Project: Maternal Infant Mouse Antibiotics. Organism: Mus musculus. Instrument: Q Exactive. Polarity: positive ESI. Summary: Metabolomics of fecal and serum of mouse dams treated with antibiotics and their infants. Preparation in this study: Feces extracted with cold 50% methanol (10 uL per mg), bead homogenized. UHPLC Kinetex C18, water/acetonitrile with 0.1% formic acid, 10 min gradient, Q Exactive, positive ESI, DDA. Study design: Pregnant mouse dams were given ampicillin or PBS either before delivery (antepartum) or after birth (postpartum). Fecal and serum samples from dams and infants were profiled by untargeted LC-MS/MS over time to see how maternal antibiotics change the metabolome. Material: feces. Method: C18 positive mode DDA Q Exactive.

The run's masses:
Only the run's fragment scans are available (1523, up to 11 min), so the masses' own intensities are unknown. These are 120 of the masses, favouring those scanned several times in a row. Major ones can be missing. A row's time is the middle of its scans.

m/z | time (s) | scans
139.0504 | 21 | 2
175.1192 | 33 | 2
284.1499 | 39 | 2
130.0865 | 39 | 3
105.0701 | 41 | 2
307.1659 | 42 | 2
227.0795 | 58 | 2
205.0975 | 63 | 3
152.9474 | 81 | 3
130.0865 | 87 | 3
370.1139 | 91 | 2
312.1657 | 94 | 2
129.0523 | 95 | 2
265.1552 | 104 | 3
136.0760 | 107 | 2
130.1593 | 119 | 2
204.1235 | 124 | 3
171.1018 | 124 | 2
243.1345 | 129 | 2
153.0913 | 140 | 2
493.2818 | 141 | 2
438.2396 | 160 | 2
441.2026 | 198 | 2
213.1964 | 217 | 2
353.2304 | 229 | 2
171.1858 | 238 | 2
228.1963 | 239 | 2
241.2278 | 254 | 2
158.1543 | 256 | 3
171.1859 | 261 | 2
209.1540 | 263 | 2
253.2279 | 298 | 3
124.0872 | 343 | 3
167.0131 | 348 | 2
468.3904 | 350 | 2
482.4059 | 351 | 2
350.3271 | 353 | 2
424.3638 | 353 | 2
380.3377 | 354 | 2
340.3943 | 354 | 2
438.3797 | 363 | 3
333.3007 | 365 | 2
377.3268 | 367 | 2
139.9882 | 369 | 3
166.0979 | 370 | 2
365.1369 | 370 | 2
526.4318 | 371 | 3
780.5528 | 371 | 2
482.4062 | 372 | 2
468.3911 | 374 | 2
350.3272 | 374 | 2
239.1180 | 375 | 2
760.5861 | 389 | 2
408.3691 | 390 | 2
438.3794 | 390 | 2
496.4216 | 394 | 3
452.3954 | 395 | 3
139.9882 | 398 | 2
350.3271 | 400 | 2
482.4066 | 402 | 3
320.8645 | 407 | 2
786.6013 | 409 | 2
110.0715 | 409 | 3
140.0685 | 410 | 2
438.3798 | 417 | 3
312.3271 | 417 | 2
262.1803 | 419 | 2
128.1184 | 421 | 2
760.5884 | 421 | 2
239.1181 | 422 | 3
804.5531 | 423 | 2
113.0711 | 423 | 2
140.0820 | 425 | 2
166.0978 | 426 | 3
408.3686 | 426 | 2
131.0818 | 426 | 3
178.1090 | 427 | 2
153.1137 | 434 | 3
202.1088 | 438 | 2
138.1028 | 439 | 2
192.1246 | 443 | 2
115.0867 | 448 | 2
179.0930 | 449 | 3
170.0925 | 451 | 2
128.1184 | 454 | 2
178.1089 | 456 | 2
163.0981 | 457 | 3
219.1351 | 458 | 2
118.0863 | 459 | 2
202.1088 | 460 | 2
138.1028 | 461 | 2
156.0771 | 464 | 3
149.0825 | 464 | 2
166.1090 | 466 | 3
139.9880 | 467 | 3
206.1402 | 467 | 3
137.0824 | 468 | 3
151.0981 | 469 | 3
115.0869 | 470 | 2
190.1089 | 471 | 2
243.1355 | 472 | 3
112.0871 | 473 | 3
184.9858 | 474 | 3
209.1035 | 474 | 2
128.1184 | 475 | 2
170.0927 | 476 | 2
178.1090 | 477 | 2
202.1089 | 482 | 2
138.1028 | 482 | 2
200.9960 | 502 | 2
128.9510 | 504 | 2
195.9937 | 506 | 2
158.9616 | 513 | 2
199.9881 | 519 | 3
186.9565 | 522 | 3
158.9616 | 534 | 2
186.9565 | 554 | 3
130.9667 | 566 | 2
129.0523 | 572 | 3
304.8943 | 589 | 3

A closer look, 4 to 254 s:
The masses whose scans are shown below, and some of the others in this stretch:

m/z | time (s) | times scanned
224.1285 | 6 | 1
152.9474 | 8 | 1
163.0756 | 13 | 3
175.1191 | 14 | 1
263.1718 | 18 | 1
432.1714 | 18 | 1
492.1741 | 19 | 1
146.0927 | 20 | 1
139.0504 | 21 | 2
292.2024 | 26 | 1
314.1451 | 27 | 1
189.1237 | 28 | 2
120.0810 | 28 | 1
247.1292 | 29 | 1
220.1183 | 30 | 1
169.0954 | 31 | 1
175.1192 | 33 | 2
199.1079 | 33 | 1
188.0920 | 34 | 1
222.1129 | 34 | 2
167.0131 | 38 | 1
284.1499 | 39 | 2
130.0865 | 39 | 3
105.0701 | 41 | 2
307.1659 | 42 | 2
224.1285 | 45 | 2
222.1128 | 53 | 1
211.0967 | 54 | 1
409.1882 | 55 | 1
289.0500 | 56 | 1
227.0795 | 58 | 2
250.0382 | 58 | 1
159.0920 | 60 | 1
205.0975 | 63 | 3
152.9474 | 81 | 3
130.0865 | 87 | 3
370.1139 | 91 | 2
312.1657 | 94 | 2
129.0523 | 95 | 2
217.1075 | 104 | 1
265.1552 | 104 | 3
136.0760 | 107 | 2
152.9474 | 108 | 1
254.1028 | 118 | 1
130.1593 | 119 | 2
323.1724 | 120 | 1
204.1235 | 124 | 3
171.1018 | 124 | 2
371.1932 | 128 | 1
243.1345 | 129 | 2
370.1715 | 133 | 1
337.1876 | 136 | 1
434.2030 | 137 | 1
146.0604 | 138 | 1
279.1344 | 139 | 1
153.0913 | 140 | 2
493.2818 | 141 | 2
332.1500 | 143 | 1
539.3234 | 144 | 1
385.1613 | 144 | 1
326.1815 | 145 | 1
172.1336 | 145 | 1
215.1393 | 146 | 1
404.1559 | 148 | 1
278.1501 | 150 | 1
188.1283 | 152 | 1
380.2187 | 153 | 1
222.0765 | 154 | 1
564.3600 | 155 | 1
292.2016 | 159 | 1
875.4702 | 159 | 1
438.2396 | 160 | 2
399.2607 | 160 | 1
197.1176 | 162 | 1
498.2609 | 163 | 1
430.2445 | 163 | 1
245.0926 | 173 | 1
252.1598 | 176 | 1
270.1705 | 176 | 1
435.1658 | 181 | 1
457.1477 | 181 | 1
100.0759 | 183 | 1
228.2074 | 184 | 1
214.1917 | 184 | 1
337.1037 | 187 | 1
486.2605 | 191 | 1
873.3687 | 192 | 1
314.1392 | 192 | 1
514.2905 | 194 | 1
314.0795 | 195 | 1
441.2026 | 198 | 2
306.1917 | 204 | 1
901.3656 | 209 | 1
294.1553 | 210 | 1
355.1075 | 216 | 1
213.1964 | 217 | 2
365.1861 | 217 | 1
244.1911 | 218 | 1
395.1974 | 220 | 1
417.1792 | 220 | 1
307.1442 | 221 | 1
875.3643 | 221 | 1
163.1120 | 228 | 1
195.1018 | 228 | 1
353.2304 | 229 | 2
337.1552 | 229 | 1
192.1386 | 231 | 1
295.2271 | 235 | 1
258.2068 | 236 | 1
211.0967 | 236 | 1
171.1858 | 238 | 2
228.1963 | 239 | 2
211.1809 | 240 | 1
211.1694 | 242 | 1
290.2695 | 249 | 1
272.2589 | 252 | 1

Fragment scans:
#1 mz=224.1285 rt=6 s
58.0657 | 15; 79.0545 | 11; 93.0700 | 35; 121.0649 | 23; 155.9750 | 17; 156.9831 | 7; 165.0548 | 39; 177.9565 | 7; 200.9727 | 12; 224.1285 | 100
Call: Ion formula C12H18NO3+; adduct and structure open.
Fragment ions: 224.1285 C12H18NO3+ precursor; 165.0548 C9H9O3+ (C3H9N lost); 121.0649 C8H9O+ (C4H9NO2 lost); 93.0700 C7H9+ (C5H9NO3 lost); 79.0545 C6H7+ (C6H11NO3 lost); 58.0657 C3H8N+ (C9H10O3 lost)

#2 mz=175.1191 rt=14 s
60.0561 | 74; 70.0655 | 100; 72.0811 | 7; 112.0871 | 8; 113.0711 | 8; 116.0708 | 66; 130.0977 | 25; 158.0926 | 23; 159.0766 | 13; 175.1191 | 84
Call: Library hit: Arginine; C6H14N4O2; [M+H]+; N=C(N)NCCCC(N)C(=O)O. (Organic acids and derivatives / Carboxylic acids and derivatives).
Fragment ions: 175.1191 C6H15N4O2+ precursor; 158.0926 C6H12N3O2+ (NH3 lost); 130.0977 C5H12N3O+ (CH3NO lost); 116.0708 C5H10NO2+ (piece *CCCC(N)C(=O)O); 113.0711 C5H9N2O+ (CH6N2O lost); 112.0871 C5H10N3+ (CH5NO2 lost); 72.0811 C4H10N+ (C2H5N3O2 lost); 70.0655 C4H8N+ (C2H7N3O2 lost)

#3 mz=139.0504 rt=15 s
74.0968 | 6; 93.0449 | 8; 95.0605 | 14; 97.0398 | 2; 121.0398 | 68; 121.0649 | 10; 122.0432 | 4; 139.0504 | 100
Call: [M+H]+ of Urocanic acid (C6H6N2O2); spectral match. O=C(O)C=Cc1c[nH]cn1. Class: Organoheterocyclic compounds > Azoles.
Fragment ions: 139.0504 C6H7N2O2+ precursor; 121.0398 C6H5N2O+ (H2O lost); 97.0398 C4H5N2O+ (C2H2O lost); 95.0605 C5H7N2+ (CO2 lost); 93.0449 C5H5N2+ (CH2O2 lost)

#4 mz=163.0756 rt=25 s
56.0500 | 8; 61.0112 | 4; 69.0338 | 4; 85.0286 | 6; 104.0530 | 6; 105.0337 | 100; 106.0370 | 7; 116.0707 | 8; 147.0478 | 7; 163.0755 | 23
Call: Ion formula C10H11O2+; adduct and structure open. Possibly formed in the source.
Fragment ions: 163.0755 C10H11O2+ precursor; 105.0337 C7H5O+ (C3H6O lost); 85.0286 C4H5O2+ (C6H6 lost)

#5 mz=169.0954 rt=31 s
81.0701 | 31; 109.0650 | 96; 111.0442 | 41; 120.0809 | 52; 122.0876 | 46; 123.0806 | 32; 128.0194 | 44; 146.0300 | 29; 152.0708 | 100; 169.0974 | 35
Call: Ion formula C8H13N2O2+; adduct and structure open.
Fragment ions: 169.0974 C8H13N2O2+ precursor; 152.0708 C8H10NO2+ (NH3 lost); 111.0442 C6H7O2+ (C2H6N2 lost); 109.0650 C7H9O+ (CH4N2O lost); 81.0701 C6H9+ (C2H4N2O2 lost)

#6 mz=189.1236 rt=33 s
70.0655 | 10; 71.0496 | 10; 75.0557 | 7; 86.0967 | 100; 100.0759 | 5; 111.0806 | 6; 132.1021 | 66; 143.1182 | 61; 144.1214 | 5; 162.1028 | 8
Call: Ion C8H17N2O3+, likely [M+H]+ of C8H16N2O3; structure open. Likely class: Carboxylic acids and derivatives.
Fragment ions: 143.1182 C7H15N2O+ (CH2O2 lost); 132.1021 C6H14NO2+ (C2H3NO lost); 111.0806 C7H11O+ (CH6N2O2 lost); 100.0759 C5H10NO+ (C3H7NO2 lost); 86.0967 C5H12N+ (C3H5NO3 lost); 75.0557 C2H7N2O+ (C6H10O2 lost); 71.0496 C4H7O+ (C4H10N2O2 lost); 70.0655 C4H8N+ (C4H9NO3 lost)
Structure candidates for C8H16N2O3 [M+H]+, most likely first: Gly-Ile, CCC(C)C(NC(=O)CN)C(=O)O (0.15); Gly-Leu, CC(C)CC(NC(=O)CN)C(=O)O (0.12); not listed (0.73)

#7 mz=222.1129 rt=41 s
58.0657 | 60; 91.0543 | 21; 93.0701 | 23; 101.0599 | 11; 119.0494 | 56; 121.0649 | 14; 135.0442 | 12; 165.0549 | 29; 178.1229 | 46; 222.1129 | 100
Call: Ion formula C12H16NO3+; adduct and structure open.
Fragment ions: 222.1129 C12H16NO3+ precursor; 178.1229 C11H16NO+ (CO2 lost); 165.0549 C9H9O3+ (C3H7N lost); 135.0442 C8H7O2+ (C4H9NO lost); 121.0649 C8H9O+ (C4H7NO2 lost); 119.0494 C8H7O+ (C4H9NO2 lost); 101.0599 C5H9O2+ (C7H7NO lost); 93.0701 C7H9+ (C5H7NO3 lost); 91.0543 C7H7+ (C5H9NO3 lost); 58.0657 C3H8N+ (C9H8O3 lost)

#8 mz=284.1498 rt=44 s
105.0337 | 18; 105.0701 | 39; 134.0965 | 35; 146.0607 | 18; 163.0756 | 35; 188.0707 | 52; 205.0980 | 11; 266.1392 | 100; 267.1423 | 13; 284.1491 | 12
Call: Ion C14H22NO5+, likely [M+H]+ of C14H21NO5; structure open.
Fragment ions: 284.1491 C14H22NO5+ precursor; 266.1392 C14H20NO4+ (H2O lost); 188.0707 C11H10NO2+; 163.0756 C10H11O2+ (C4H11NO3 lost); 146.0607 C9H8NO+; 134.0965 C9H12N+ (C5H10O5 lost); 105.0701 C8H9+ (C6H13NO5 lost); 105.0337 C7H5O+ (C7H17NO4 lost)

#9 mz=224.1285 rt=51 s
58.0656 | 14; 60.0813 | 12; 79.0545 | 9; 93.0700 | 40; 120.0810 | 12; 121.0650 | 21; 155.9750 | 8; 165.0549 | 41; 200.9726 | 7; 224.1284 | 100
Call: Ion formula C12H18NO3+; adduct and structure open.
Fragment ions: 224.1284 C12H18NO3+ precursor; 165.0549 C9H9O3+ (C3H9N lost); 121.0650 C8H9O+ (C4H9NO2 lost); 120.0810 C8H10N+ (C4H8O3 lost); 93.0700 C7H9+ (C5H9NO3 lost); 79.0545 C6H7+ (C6H11NO3 lost); 60.0813 C3H10N+ (C9H8O3 lost); 58.0656 C3H8N+ (C9H10O3 lost)

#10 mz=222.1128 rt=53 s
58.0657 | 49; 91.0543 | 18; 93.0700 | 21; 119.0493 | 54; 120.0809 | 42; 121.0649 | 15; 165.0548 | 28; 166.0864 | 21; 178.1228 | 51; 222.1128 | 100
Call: Ion formula C12H16NO3+; adduct and structure open.
Fragment ions: 222.1128 C12H16NO3+ precursor; 178.1228 C11H16NO+ (CO2 lost); 166.0864 C9H12NO2+ (C3H4O lost); 165.0548 C9H9O3+ (C3H7N lost); 121.0649 C8H9O+ (C4H7NO2 lost); 120.0809 C8H10N+ (C4H6O3 lost); 119.0493 C8H7O+ (C4H9NO2 lost); 93.0700 C7H9+ (C5H7NO3 lost); 91.0543 C7H7+ (C5H9NO3 lost); 58.0657 C3H8N+ (C9H8O3 lost)

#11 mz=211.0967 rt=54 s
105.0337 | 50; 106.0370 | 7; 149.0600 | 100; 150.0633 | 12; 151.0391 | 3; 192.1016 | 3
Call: Ion C11H15O4+, likely [M+H]+ of C11H14O4; structure open. Likely class: Benzene and substituted derivatives.
Fragment ions: 149.0600 C9H9O2+ (C2H6O2 lost); 105.0337 C7H5O+ (C4H10O3 lost)
Structure candidates for C11H14O4 [M+H]+, most likely first: 2-(2-Hydroxyethoxy)ethyl benzoate, O=C(OCCOCCO)c1ccccc1 (0.56); not listed (0.44)

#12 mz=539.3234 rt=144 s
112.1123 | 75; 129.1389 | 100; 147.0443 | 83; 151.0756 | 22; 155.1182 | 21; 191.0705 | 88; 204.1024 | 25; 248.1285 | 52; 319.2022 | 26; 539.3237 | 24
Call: Ion C30H43N4O5+, likely [M+H]+ of C30H42N4O5; structure open.
Fragment ions: 539.3237 C30H43N4O5+ precursor; 319.2022 C18H27N2O3+; 248.1285 C14H18NO3+; 204.1024 C12H14NO2+; 191.0705 C11H11O3+; 155.1182 C8H15N2O+; 151.0756 C9H11O2+; 147.0443 C9H7O2+; 129.1389 C7H17N2+; 112.1123 C7H14N+
Structure candidates for C30H42N4O5 [M+H]+, most likely first: COc1ccc(C=CC(=O)N2CCCCNCCCNC(c3ccc(O)cc3)CC(=O)NCCC2)cc1OC (in silico) (0.13); not listed (0.87)

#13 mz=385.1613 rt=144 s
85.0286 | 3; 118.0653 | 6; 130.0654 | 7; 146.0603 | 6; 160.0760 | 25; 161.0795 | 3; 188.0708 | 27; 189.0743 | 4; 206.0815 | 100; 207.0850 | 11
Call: Ion C17H25N2O8+, likely [M+NH4]+ of C17H21NO8; structure open. Likely class: Indoles and derivatives.
Fragment ions: 206.0815 C11H12NO3+ (C6H13NO5 lost); 188.0708 C11H10NO2+ (C6H15NO6 lost); 160.0760 C10H10NO+; 146.0603 C9H8NO+; 130.0654 C9H8N+; 118.0653 C8H8N+
Structure candidates for C17H21NO8 [M+NH4]+, most likely first: O=C(O)C(Cc1c[nH]c2ccccc12)OC1OC(CO)C(O)C(O)C1O (in silico) (0.12); not listed (0.88)

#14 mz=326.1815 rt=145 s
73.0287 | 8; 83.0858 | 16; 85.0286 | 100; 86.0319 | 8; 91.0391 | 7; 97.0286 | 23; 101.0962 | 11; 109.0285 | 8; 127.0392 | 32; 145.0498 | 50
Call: Ion C13H28NO8+, likely [M+NH4]+ of C13H24O8; structure open. Likely class: Fatty Acyls.
Fragment ions: 145.0498 C6H9O4+; 127.0392 C6H7O3+; 109.0285 C6H5O2+; 101.0962 C6H13O+; 97.0286 C5H5O2+; 91.0391 C3H7O3+; 85.0286 C4H5O2+; 83.0858 C6H11+; 73.0287 C3H5O2+

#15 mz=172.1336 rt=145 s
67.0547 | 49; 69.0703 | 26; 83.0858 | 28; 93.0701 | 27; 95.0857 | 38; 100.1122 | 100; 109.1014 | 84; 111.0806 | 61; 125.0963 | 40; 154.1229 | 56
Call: Ion formula C9H18NO2+; adduct and structure open.
Fragment ions: 154.1229 C9H16NO+ (H2O lost); 125.0963 C8H13O+ (CH5NO lost); 111.0806 C7H11O+ (C2H7NO lost); 109.1014 C8H13+ (CH5NO2 lost); 100.1122 C6H14N+ (C3H4O2 lost); 95.0857 C7H11+ (C2H7NO2 lost); 93.0701 C7H9+; 83.0858 C6H11+ (C3H7NO2 lost); 69.0703 C5H9+ (C4H9NO2 lost); 67.0547 C5H7+ (C4H11NO2 lost)

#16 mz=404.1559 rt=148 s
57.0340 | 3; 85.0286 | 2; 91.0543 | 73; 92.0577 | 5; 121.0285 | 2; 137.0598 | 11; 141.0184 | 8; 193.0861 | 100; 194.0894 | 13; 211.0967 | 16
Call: Ion C17H26NO10+, likely [M+NH4]+ of C17H22O10; structure open. Likely class: Organooxygen compounds.
Fragment ions: 211.0967 C11H15O4+ (C6H11NO6 lost); 193.0861 C11H13O3+; 141.0184 C6H5O4+; 137.0598 C8H9O2+; 91.0543 C7H7+
Structure candidates for C17H22O10 [M+NH4]+, most likely first: O=C(Cc1ccccc1)OCC(CO)OC1OC(C(=O)O)C(O)C(O)C1O (in silico) (0.07); O=C(Cc1ccccc1)OCC(O)COC1OC(C(=O)O)C(O)C(O)C1O (in silico) (0.04); not listed (0.89)

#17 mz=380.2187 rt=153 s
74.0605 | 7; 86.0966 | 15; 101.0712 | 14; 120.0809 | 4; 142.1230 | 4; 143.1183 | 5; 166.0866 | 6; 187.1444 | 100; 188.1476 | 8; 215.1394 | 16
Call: Ion C19H30N3O5+, likely [M+H]+ of C19H29N3O5; structure open. Likely class: Polypeptides.
Fragment ions: 215.1394 C10H19N2O3+ (C9H11NO2 lost); 187.1444 C9H19N2O2+ (C10H11NO3 lost); 166.0866 C9H12NO2+; 143.1183 C7H15N2O+; 120.0809 C8H10N+; 101.0712 C4H9N2O+; 86.0966 C5H12N+; 74.0605 C3H8NO+
Structure candidates for C19H29N3O5 [M+H]+, most likely first: Thr-Ile-Phe, CCC(C)C(NC(=O)C(N)C(C)O)C(=O)NC(Cc1ccccc1)C(=O)O (0.44); Thr-Leu-Phe, CC(C)CC(NC(=O)C(N)C(C)O)C(=O)NC(Cc1ccccc1)C(=O)O (0.07); not listed (0.49)

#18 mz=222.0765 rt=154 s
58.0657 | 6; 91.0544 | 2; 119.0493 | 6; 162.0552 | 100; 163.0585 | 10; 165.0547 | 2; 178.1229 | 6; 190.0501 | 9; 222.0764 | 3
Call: Ion C11H12NO4+, likely [M+H]+ of C11H11NO4; structure open.
Fragment ions: 222.0764 C11H12NO4+ precursor; 190.0501 C10H8NO3+ (CH4O lost); 162.0552 C9H8NO2+ (C2H4O2 lost); 119.0493 C8H7O+ (C3H5NO3 lost); 58.0657 C3H8N+ (C8H4O4 lost)
Structure candidates for C11H11NO4 [M+H]+, most likely first: Methyl 5-hydroxyoxindole-3-acetate, COC(=O)CC1C(=O)Nc2ccc(O)cc21 (0.12); not listed (0.88)

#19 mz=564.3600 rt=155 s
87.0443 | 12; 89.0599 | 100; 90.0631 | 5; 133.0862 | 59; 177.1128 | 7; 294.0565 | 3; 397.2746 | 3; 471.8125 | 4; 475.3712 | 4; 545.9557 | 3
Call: C24H50O13, seen as [M+NH4]+; assigned to dodecaethylene glycol, OCCOCCOCCOCCOCCOCCOCCOCCOCCOCCOCCOCCO. Likely class: Organooxygen compounds.
Fragment ions: 177.1128 C8H17O4+ (piece *CCOCCOCCOCCO); 133.0862 C6H13O3+ (piece *CCOCCOCCO); 89.0599 C4H9O2+ (piece *CCOCCO); 87.0443 C4H7O2+
Structure candidates for C24H50O13 [M+NH4]+, most likely first: dodecaethylene glycol, OCCOCCOCCOCCOCCOCCOCCOCCOCCOCCOCCOCCO (0.93); not listed (0.07)

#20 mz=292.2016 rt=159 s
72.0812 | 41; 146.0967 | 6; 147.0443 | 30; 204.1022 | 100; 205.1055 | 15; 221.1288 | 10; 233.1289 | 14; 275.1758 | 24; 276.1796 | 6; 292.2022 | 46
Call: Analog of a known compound (NCCCCNCCCNC(=O)C=Cc1ccccc1); mass difference +15.9949, +O. Formula C16H25N3O2, [M+H]+. Reads as an extra oxygen (hydroxylated or oxidized form). The formula is firmer than the structure.
Fragment ions: 292.2022 C16H26N3O2+ precursor; 275.1758 C16H23N2O2+ (NH3 lost); 221.1288 C12H17N2O2+ (C4H9N lost); 204.1022 C12H14NO2+ (C4H12N2 lost); 147.0443 C9H7O2+ (C7H19N3 lost); 72.0812 C4H10N+

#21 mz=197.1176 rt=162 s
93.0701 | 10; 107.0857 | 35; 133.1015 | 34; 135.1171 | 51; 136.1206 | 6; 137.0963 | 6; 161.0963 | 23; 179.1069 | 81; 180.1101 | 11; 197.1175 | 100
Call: Putatively Loliolide (C11H16O3, [M+H]+): CC1(C)CC(O)CC2(C)OC(=O)C=C12. Compound class: Benzofurans.
Fragment ions: 197.1175 C11H17O3+ precursor; 179.1069 C11H15O2+ (H2O lost); 161.0963 C11H13O+ (2 H2O lost); 137.0963 C9H13O+ (C2H4O2 lost); 135.1171 C10H15+ (CH2O3 lost); 133.1015 C10H13+ (CH2O2 + H2O lost); 107.0857 C8H11+ (C3H6O3 lost); 93.0701 C7H9+ (C4H8O3 lost)

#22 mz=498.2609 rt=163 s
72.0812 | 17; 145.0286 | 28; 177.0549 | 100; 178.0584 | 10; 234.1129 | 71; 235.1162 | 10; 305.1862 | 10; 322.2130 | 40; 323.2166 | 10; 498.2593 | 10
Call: C27H35N3O6, [M+H]+: Di-feruloyl-spermidine or an isomer (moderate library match). COc1cc(C=CC(=O)NCCCCNCCCNC(=O)C=Cc2ccc(O)c(OC)c2)ccc1O. Compound class: Phenols.
Fragment ions: 498.2593 C27H36N3O6+ precursor; 322.2130 C17H28N3O3+ (C10H8O3 lost); 305.1862 C17H25N2O3+ (C10H11NO3 lost); 234.1129 C13H16NO3+; 177.0549 C10H9O3+; 145.0286 C9H5O2+

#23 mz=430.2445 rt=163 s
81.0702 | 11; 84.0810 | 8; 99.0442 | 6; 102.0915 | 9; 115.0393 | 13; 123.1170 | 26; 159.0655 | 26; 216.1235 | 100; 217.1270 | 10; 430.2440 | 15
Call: Ion C21H36NO8+, likely [M+H]+ of C21H35NO8; structure open. Likely class: Carboxylic acids and derivatives.
Fragment ions: 430.2440 C21H36NO8+ precursor; 216.1235 C10H18NO4+; 159.0655 C7H11O4+; 123.1170 C9H15+; 115.0393 C5H7O3+; 102.0915 C5H12NO+; 99.0442 C5H7O2+; 84.0810 C5H10N+; 81.0702 C6H9+
Structure candidates for C21H35NO8 [M+H]+, most likely first: COC(=O)CCC(=O)OCCN1C(C)(C)CC(OC(=O)CCC(=O)OC)CC1(C)C (0.58); not listed (0.42)

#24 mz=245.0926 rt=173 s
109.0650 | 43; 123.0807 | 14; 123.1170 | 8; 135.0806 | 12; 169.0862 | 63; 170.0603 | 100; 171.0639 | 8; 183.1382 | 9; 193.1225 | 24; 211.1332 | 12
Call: Ion C13H13N2O3+, likely [M+H]+ of C13H12N2O3; structure open. Likely class: Carboxylic acids and derivatives.
Fragment ions: 170.0603 C11H8NO+ (C2H5NO2 lost); 135.0806 C9H11O+ (C4H2N2O2 lost); 109.0650 C7H9O+ (C6H4N2O2 lost)
Structure candidates for C13H12N2O3 [M+H]+, most likely first: Indolyl-3-acryloylglycine, O=C(O)CNC(=O)C=Cc1c[nH]c2ccccc12 (0.18); 2-[3-(1H-indol-2-yl)prop-2-enoylamino]acetic acid, O=C(O)CNC(=O)C=Cc1cc2ccccc2[nH]1 (0.17); not listed (0.65)

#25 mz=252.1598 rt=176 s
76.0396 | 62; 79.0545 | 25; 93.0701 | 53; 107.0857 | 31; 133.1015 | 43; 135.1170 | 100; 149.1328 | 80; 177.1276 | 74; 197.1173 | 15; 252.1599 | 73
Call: Ion formula C14H22NO3+; adduct and structure open. Likely class: Carboxylic acids and derivatives.
Fragment ions: 252.1599 C14H22NO3+ precursor; 197.1173 C11H17O3+ (C3H5N lost); 177.1276 C12H17O+ (C2H5NO2 lost); 149.1328 C11H17+ (C3H5NO3 lost); 135.1170 C10H15+ (C4H7NO3 lost); 133.1015 C10H13+ (C4H9NO3 lost); 107.0857 C8H11+ (C6H11NO3 lost); 93.0701 C7H9+ (C7H13NO3 lost); 79.0545 C6H7+ (C8H15NO3 lost); 76.0396 C2H6NO2+ (C12H16O lost)

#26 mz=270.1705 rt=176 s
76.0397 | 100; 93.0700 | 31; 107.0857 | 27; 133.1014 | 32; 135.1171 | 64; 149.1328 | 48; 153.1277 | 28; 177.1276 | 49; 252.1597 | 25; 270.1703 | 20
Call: Ion C14H24NO4+, likely [M+H]+ of C14H23NO4; structure open. Likely class: Carboxylic acids and derivatives.
Fragment ions: 270.1703 C14H24NO4+ precursor; 252.1597 C14H22NO3+ (H2O lost); 177.1276 C12H17O+ (C2H7NO3 lost); 153.1277 C10H17O+ (C4H7NO3 lost); 149.1328 C11H17+ (C3H7NO4 lost); 135.1171 C10H15+ (C4H9NO4 lost); 133.1014 C10H13+ (C4H11NO4 lost); 107.0857 C8H11+ (C6H13NO4 lost); 93.0700 C7H9+ (C7H15NO4 lost); 76.0397 C2H6NO2+ (C12H18O2 lost)
Structure candidates for C14H23NO4 [M+H]+, most likely first: CCCCCC1C(=O)CCC1CC(=O)NCC(=O)O (in silico) (0.12); not listed (0.88)

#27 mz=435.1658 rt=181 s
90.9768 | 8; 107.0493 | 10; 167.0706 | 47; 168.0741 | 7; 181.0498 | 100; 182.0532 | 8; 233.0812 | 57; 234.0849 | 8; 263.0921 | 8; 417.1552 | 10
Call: Tentatively Ciwujiatone, COc1cc(C(=O)C2COC(c3cc(OC)c(O)c(OC)c3)C2CO)cc(OC)c1O (C22H26O9, [M+H]+). Likely class: Furanoid lignans.
Fragment ions: 417.1552 C22H25O8+ (H2O lost); 263.0921 C14H15O5+ (C8H12O4 lost); 233.0812 C13H13O4+; 181.0498 C9H9O4+; 167.0706 C9H11O3+; 107.0493 C7H7O+
Structure candidates for C22H26O9 [M+H]+, most likely first: Ciwujiatone, COc1cc(C(=O)C2COC(c3cc(OC)c(O)c(OC)c3)C2CO)cc(OC)c1O (0.61); not listed (0.39)

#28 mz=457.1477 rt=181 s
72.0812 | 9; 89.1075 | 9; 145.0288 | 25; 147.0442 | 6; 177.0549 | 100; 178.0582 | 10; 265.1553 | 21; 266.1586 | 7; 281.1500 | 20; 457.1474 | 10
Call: Comes out with scan 27, and together they fit one molecule, C22H26O9, as [M+H]+ there and [M+Na]+ here. That would make the ion C22H26NaO9+.
Fragment ions: 457.1474 C22H26NaO9+ precursor; 177.0549 C10H9O3+; 147.0442 C9H7O2+; 145.0288 C9H5O2+

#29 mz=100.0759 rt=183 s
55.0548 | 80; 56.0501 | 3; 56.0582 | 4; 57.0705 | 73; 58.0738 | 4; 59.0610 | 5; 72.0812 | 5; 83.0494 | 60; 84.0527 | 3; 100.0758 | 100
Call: Ion formula C5H10NO+; adduct and structure open.
Fragment ions: 100.0758 C5H10NO+ precursor; 83.0494 C5H7O+ (NH3 lost); 72.0812 C4H10N+ (CO lost); 57.0705 C4H9+ (HNCO lost); 55.0548 C4H7+ (CH3NO lost)

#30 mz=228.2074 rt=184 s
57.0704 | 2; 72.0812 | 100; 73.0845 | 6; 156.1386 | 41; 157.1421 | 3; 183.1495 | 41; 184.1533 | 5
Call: Ion formula C12H26N3O+; adduct and structure open.
Fragment ions: 183.1495 C10H19N2O+ (C2H7N lost); 156.1386 C9H18NO+ (C3H8N2 lost); 72.0812 C4H10N+ (C8H16N2O lost)

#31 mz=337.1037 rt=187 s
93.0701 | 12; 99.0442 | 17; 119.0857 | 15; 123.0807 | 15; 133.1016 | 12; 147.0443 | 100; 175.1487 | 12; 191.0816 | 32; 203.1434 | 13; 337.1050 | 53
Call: Formula candidates: C15H17N2O7+ 0.59. Top candidate: [M+H]+ of C15H16N2O7. Assuming C15H17N2O7+: fragments: 191.0816 C10H11N2O2+, 147.0443 C9H7O2+, 133.1016 C10H13+, 123.0807 C8H11O+, 119.0857 C9H11+, 99.0442 C5H7O2+, 93.0701 C7H9+. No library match.

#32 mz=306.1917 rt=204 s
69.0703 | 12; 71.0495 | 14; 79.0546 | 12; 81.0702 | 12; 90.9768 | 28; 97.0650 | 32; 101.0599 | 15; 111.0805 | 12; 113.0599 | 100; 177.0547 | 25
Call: Ion C14H28NO6+, likely [M+NH4]+ of C14H24O6; structure open.
Fragment ions: 113.0599 C6H9O2+ (C8H19NO4 lost); 111.0805 C7H11O+ (C7H17NO5 lost); 101.0599 C5H9O2+; 97.0650 C6H9O+; 81.0702 C6H9+; 79.0546 C6H7+; 71.0495 C4H7O+; 69.0703 C5H9+

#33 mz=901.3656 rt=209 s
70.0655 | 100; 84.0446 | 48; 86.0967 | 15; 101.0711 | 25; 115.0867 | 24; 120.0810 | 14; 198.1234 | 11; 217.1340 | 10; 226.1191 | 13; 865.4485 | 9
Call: Fragments with one fitting formula: 120.0810 C8H10N+, 115.0867 C5H11N2O+, 101.0711 C4H9N2O+, 86.0967 C5H12N+, 84.0446 C4H6NO+, 70.0655 C4H8N+. Possible markers: 86.0967 (leucine or isoleucine immonium), 84.0446 (glutamate or glutamine fragment), 70.0655 (proline immonium). No confident formula. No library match.

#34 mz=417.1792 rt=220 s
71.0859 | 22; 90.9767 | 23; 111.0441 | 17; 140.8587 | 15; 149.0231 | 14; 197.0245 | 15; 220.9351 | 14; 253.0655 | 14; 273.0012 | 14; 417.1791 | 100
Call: Ion formula C23H26N2NaO4+; adduct and structure open. Another ion of the same compound would help confirm this.

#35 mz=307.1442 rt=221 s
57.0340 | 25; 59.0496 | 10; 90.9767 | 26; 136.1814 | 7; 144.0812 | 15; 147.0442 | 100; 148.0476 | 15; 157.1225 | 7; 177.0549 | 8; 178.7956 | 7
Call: Ion C19H19N2O2+, likely [M+H]+ of C19H18N2O2; structure open. A better scan would help confirm this.
Fragment ions: 147.0442 C9H7O2+ (C10H12N2 lost); 144.0812 C10H10N+ (C9H9NO2 lost); 59.0496 C3H7O+; 57.0340 C3H5O+

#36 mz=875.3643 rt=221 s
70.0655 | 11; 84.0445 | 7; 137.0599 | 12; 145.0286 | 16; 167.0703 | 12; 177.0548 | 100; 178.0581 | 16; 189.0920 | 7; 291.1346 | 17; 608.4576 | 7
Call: Fragments with one fitting formula: 137.0599 C8H9O2+, 84.0445 C4H6NO+, 70.0655 C4H8N+. No confident formula. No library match.

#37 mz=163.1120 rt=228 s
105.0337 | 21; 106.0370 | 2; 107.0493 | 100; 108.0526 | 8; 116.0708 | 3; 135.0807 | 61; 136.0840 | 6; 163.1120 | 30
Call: Ion formula C11H15O+; adduct and structure open.
Fragment ions: 163.1120 C11H15O+ precursor; 135.0807 C9H11O+ (C2H4 lost); 107.0493 C7H7O+ (C4H8 lost); 105.0337 C7H5O+ (C4H10 lost)
Structure candidates for C11H16O2 [M+H-H2O]+, most likely first: 1-(4-ethoxyphenyl)propan-1-ol, CCOc1ccc(C(O)CC)cc1 (0.18); not listed (0.82)

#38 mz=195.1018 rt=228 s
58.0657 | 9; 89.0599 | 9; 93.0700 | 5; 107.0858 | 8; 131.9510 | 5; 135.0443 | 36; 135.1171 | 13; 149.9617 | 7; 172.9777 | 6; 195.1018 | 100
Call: Ion formula C11H15O3+; adduct and structure open.
Fragment ions: 195.1018 C11H15O3+ precursor; 135.0443 C8H7O2+ (C3H8O lost); 107.0858 C8H11+ (C3H4O3 lost); 93.0700 C7H9+ (C4H6O3 lost)

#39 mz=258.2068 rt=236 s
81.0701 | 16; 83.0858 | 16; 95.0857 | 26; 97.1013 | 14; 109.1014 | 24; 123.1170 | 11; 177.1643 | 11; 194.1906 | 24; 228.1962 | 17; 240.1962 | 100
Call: Ion C14H28NO3+, likely [M+H]+ of C14H27NO3; structure open. Likely class: Fatty Acyls.
Fragment ions: 240.1962 C14H26NO2+ (H2O lost); 228.1962 C13H26NO2+ (CH2O lost); 194.1906 C13H24N+ (CH2O2 + H2O lost); 177.1643 C13H21+; 123.1170 C9H15+ (C5H13NO3 lost); 109.1014 C8H13+ (C6H15NO3 lost); 97.1013 C7H13+ (C7H15NO3 lost); 95.0857 C7H11+ (C7H17NO3 lost); 83.0858 C6H11+ (C8H17NO3 lost); 81.0701 C6H9+ (C8H19NO3 lost)
Structure candidates for C14H27NO3 [M+H]+, most likely first: 14-amino-14-oxotetradecanoic acid, NC(=O)CCCCCCCCCCCCC(=O)O (in silico) (0.12); 14-amino-7-oxotetradecanoic acid, NCCCCCCCC(=O)CCCCCC(=O)O (0.06); not listed (0.82)

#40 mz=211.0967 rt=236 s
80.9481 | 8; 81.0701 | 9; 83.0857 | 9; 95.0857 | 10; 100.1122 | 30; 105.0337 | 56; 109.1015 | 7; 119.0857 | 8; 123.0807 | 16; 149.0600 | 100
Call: Fragments with one fitting formula: 123.0807 C8H11O+, 119.0857 C9H11+, 109.1015 C8H13+, 95.0857 C7H11+, 83.0857 C6H11+, 81.0701 C6H9+. No confident formula. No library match.

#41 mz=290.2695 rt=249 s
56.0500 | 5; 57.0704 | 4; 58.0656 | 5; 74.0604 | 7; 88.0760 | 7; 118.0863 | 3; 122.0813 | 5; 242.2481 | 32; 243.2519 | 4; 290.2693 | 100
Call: Ion formula C16H36NO3+; adduct and structure open. Likely class: Organonitrogen compounds.
Fragment ions: 290.2693 C16H36NO3+ precursor; 242.2481 C15H32NO+ (CH4O2 lost); 122.0813 C4H12NO3+ (C12H24 lost); 118.0863 C5H12NO2+ (C11H24O lost); 88.0760 C4H10NO+; 74.0604 C3H8NO+; 58.0656 C3H8N+; 57.0704 C4H9+; 56.0500 C3H6N+

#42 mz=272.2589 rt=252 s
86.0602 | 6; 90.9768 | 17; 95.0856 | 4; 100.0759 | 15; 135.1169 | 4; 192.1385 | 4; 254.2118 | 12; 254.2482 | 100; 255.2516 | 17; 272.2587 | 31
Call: Ion C16H34NO2+, likely [M+H]+ of C16H33NO2; structure open.
Fragment ions: 272.2587 C16H34NO2+ precursor; 254.2482 C16H32NO+ (H2O lost); 100.0759 C5H10NO+ (C11H24O lost); 95.0856 C7H11+; 86.0602 C4H8NO+ (C12H26O lost)
Structure candidates for C16H33NO2 [M+H]+, most likely first: CCCCCCCCCCCCN1CCOC(O)C1 (in silico) (0.11); not listed (0.89)

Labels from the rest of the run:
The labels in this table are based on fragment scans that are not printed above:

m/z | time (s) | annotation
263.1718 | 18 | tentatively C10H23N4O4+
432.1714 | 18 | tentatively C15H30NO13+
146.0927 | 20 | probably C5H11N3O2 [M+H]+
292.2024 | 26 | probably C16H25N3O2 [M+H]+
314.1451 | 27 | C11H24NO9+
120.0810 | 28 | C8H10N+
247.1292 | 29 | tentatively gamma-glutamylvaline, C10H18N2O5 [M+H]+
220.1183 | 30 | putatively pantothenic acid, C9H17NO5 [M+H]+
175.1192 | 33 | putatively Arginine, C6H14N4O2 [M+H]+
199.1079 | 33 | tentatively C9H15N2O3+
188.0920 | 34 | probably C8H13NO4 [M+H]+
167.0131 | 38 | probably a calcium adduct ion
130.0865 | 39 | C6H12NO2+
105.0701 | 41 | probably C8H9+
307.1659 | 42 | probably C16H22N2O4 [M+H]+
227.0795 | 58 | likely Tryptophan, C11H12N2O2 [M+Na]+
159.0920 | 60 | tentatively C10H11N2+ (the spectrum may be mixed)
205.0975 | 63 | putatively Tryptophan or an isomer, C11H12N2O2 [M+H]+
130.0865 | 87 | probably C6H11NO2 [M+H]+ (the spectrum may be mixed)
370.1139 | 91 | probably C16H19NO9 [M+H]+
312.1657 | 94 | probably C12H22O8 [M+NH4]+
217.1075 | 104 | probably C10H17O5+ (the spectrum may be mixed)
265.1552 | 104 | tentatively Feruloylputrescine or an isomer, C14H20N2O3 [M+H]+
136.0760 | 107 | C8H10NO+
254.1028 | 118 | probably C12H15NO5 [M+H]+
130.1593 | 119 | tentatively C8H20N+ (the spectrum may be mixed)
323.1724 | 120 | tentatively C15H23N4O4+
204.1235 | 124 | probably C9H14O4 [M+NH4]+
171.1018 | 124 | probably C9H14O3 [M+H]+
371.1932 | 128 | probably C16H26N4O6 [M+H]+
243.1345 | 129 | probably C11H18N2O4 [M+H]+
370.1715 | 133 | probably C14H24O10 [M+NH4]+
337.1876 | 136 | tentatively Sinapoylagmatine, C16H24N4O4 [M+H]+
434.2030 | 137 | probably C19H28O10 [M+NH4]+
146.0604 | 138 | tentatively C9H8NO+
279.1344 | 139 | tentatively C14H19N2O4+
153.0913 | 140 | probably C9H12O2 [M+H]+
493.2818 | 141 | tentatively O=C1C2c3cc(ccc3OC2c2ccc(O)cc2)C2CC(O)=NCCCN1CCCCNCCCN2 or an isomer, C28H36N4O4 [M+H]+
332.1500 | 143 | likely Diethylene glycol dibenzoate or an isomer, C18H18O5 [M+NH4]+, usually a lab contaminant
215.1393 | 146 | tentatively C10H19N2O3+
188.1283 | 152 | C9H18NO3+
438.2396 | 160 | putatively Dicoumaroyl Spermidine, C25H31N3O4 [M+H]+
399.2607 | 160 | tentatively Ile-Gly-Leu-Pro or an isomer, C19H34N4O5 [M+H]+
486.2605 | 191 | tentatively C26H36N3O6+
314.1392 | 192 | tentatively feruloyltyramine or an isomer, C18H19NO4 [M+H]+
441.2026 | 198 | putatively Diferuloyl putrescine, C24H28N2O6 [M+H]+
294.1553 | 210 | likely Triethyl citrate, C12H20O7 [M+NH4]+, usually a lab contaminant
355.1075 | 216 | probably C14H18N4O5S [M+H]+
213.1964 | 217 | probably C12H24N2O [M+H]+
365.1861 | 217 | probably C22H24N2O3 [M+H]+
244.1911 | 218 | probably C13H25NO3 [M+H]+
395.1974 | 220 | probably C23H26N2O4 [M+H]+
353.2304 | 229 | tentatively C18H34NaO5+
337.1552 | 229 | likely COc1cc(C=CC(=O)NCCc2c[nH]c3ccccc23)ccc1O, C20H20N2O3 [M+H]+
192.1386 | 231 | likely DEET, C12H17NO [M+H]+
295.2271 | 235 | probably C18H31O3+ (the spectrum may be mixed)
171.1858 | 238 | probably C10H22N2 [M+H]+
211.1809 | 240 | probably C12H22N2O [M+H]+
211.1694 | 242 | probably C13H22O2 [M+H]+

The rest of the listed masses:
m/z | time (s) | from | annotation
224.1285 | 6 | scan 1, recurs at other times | C12H18NO3+ (perhaps background, or a peak's tail)
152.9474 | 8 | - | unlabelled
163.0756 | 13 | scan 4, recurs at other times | C10H11O2+ (perhaps background, or a peak's tail)
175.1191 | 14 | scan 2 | putatively Arginine, C6H14N4O2 [M+H]+
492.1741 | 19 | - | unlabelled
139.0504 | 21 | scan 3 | putatively Urocanic acid, C6H6N2O2 [M+H]+
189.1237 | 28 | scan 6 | probably C8H16N2O3 [M+H]+
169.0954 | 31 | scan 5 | C8H13N2O2+
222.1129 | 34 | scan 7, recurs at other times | C12H16NO3+ (perhaps background, or a peak's tail)
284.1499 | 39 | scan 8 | probably C14H21NO5 [M+H]+
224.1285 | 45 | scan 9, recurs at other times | C12H18NO3+ (perhaps background, or a peak's tail)
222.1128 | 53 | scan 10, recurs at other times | C12H16NO3+ (perhaps background, or a peak's tail)
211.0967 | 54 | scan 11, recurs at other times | probably C11H14O4 [M+H]+ (perhaps background, or a peak's tail)
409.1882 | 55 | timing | probably [2M+H]+ of the molecule that gives 227.0795 (likely Tryptophan)
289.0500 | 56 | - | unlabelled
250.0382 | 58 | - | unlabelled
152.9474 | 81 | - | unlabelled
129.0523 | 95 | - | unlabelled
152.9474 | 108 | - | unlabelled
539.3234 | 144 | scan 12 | probably C30H42N4O5 [M+H]+
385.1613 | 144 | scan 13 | probably C17H21NO8 [M+NH4]+
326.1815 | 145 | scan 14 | probably C13H24O8 [M+NH4]+
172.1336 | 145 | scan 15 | C9H18NO2+
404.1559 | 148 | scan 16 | probably C17H22O10 [M+NH4]+
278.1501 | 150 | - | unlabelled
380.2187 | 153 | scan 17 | probably C19H29N3O5 [M+H]+
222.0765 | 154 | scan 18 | probably C11H11NO4 [M+H]+
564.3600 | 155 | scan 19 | dodecaethylene glycol, C24H50O13 [M+NH4]+, usually a lab contaminant
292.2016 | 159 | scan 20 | probably C16H25N3O2 [M+H]+
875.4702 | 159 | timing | probably [2M+H]+ of the molecule that gives 438.2396 (putatively Dicoumaroyl Spermidine)
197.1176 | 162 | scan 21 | putatively Loliolide, C11H16O3 [M+H]+
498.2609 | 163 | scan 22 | tentatively Di-feruloyl-spermidine or an isomer, C27H35N3O6 [M+H]+
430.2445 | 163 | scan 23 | probably C21H35NO8 [M+H]+
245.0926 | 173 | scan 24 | probably C13H12N2O3 [M+H]+
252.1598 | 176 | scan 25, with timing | probably [M+H-H2O]+ of the molecule that gives 270.1705 (C14H23NO4)
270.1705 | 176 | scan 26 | probably C14H23NO4 [M+H]+
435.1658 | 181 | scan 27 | tentatively Ciwujiatone, C22H26O9 [M+H]+
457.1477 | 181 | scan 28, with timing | probably [M+Na]+ of the molecule that gives 435.1658 (tentatively Ciwujiatone)
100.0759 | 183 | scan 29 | C5H10NO+
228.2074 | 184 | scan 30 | C12H26N3O+
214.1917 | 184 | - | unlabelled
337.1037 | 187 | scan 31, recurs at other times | unlabelled (perhaps background, or a peak's tail)
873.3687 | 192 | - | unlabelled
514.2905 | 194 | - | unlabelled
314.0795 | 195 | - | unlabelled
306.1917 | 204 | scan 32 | probably C14H24O6 [M+NH4]+
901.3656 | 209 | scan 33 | unlabelled
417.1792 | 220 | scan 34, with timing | probably [M+Na]+ of the molecule that gives 395.1974 (C23H26N2O4)
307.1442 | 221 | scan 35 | probably C19H18N2O2 [M+H]+
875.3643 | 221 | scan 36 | unlabelled
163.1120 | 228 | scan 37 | C11H15O+
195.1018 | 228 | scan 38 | C11H15O3+
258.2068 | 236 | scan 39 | probably C14H27NO3 [M+H]+
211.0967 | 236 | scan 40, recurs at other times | unlabelled (perhaps background, or a peak's tail)
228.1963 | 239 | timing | probably [M+NH4]+ of the molecule that gives 211.1694 (C13H22O2)
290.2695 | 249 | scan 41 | C16H36NO3+
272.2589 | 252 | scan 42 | probably C16H33NO2 [M+H]+

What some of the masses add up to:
- At 58 s, 2 masses probably come from one molecule, likely Tryptophan (C11H12N2O2): 227.0795 [M+Na]+ and 409.1882 [2M+H]+.
- At 160 s, 2 masses probably come from one molecule, putatively Dicoumaroyl Spermidine (C25H31N3O4): 438.2396 [M+H]+ and 875.4702 [2M+H]+.
- At 176 s, 2 masses probably come from one molecule, C14H23NO4: 270.1705 [M+H]+ and 252.1598 [M+H-H2O]+.
- At 181 s, 2 masses probably come from one molecule, tentatively Ciwujiatone (C22H26O9): 435.1658 [M+H]+ and 457.1477 [M+Na]+.
- At 220 s, 2 masses probably come from one molecule, C23H26N2O4: 395.1974 [M+H]+ and 417.1792 [M+Na]+.
- At 242 s, 2 masses probably come from one molecule, C13H22O2: 211.1694 [M+H]+ and 228.1963 [M+NH4]+.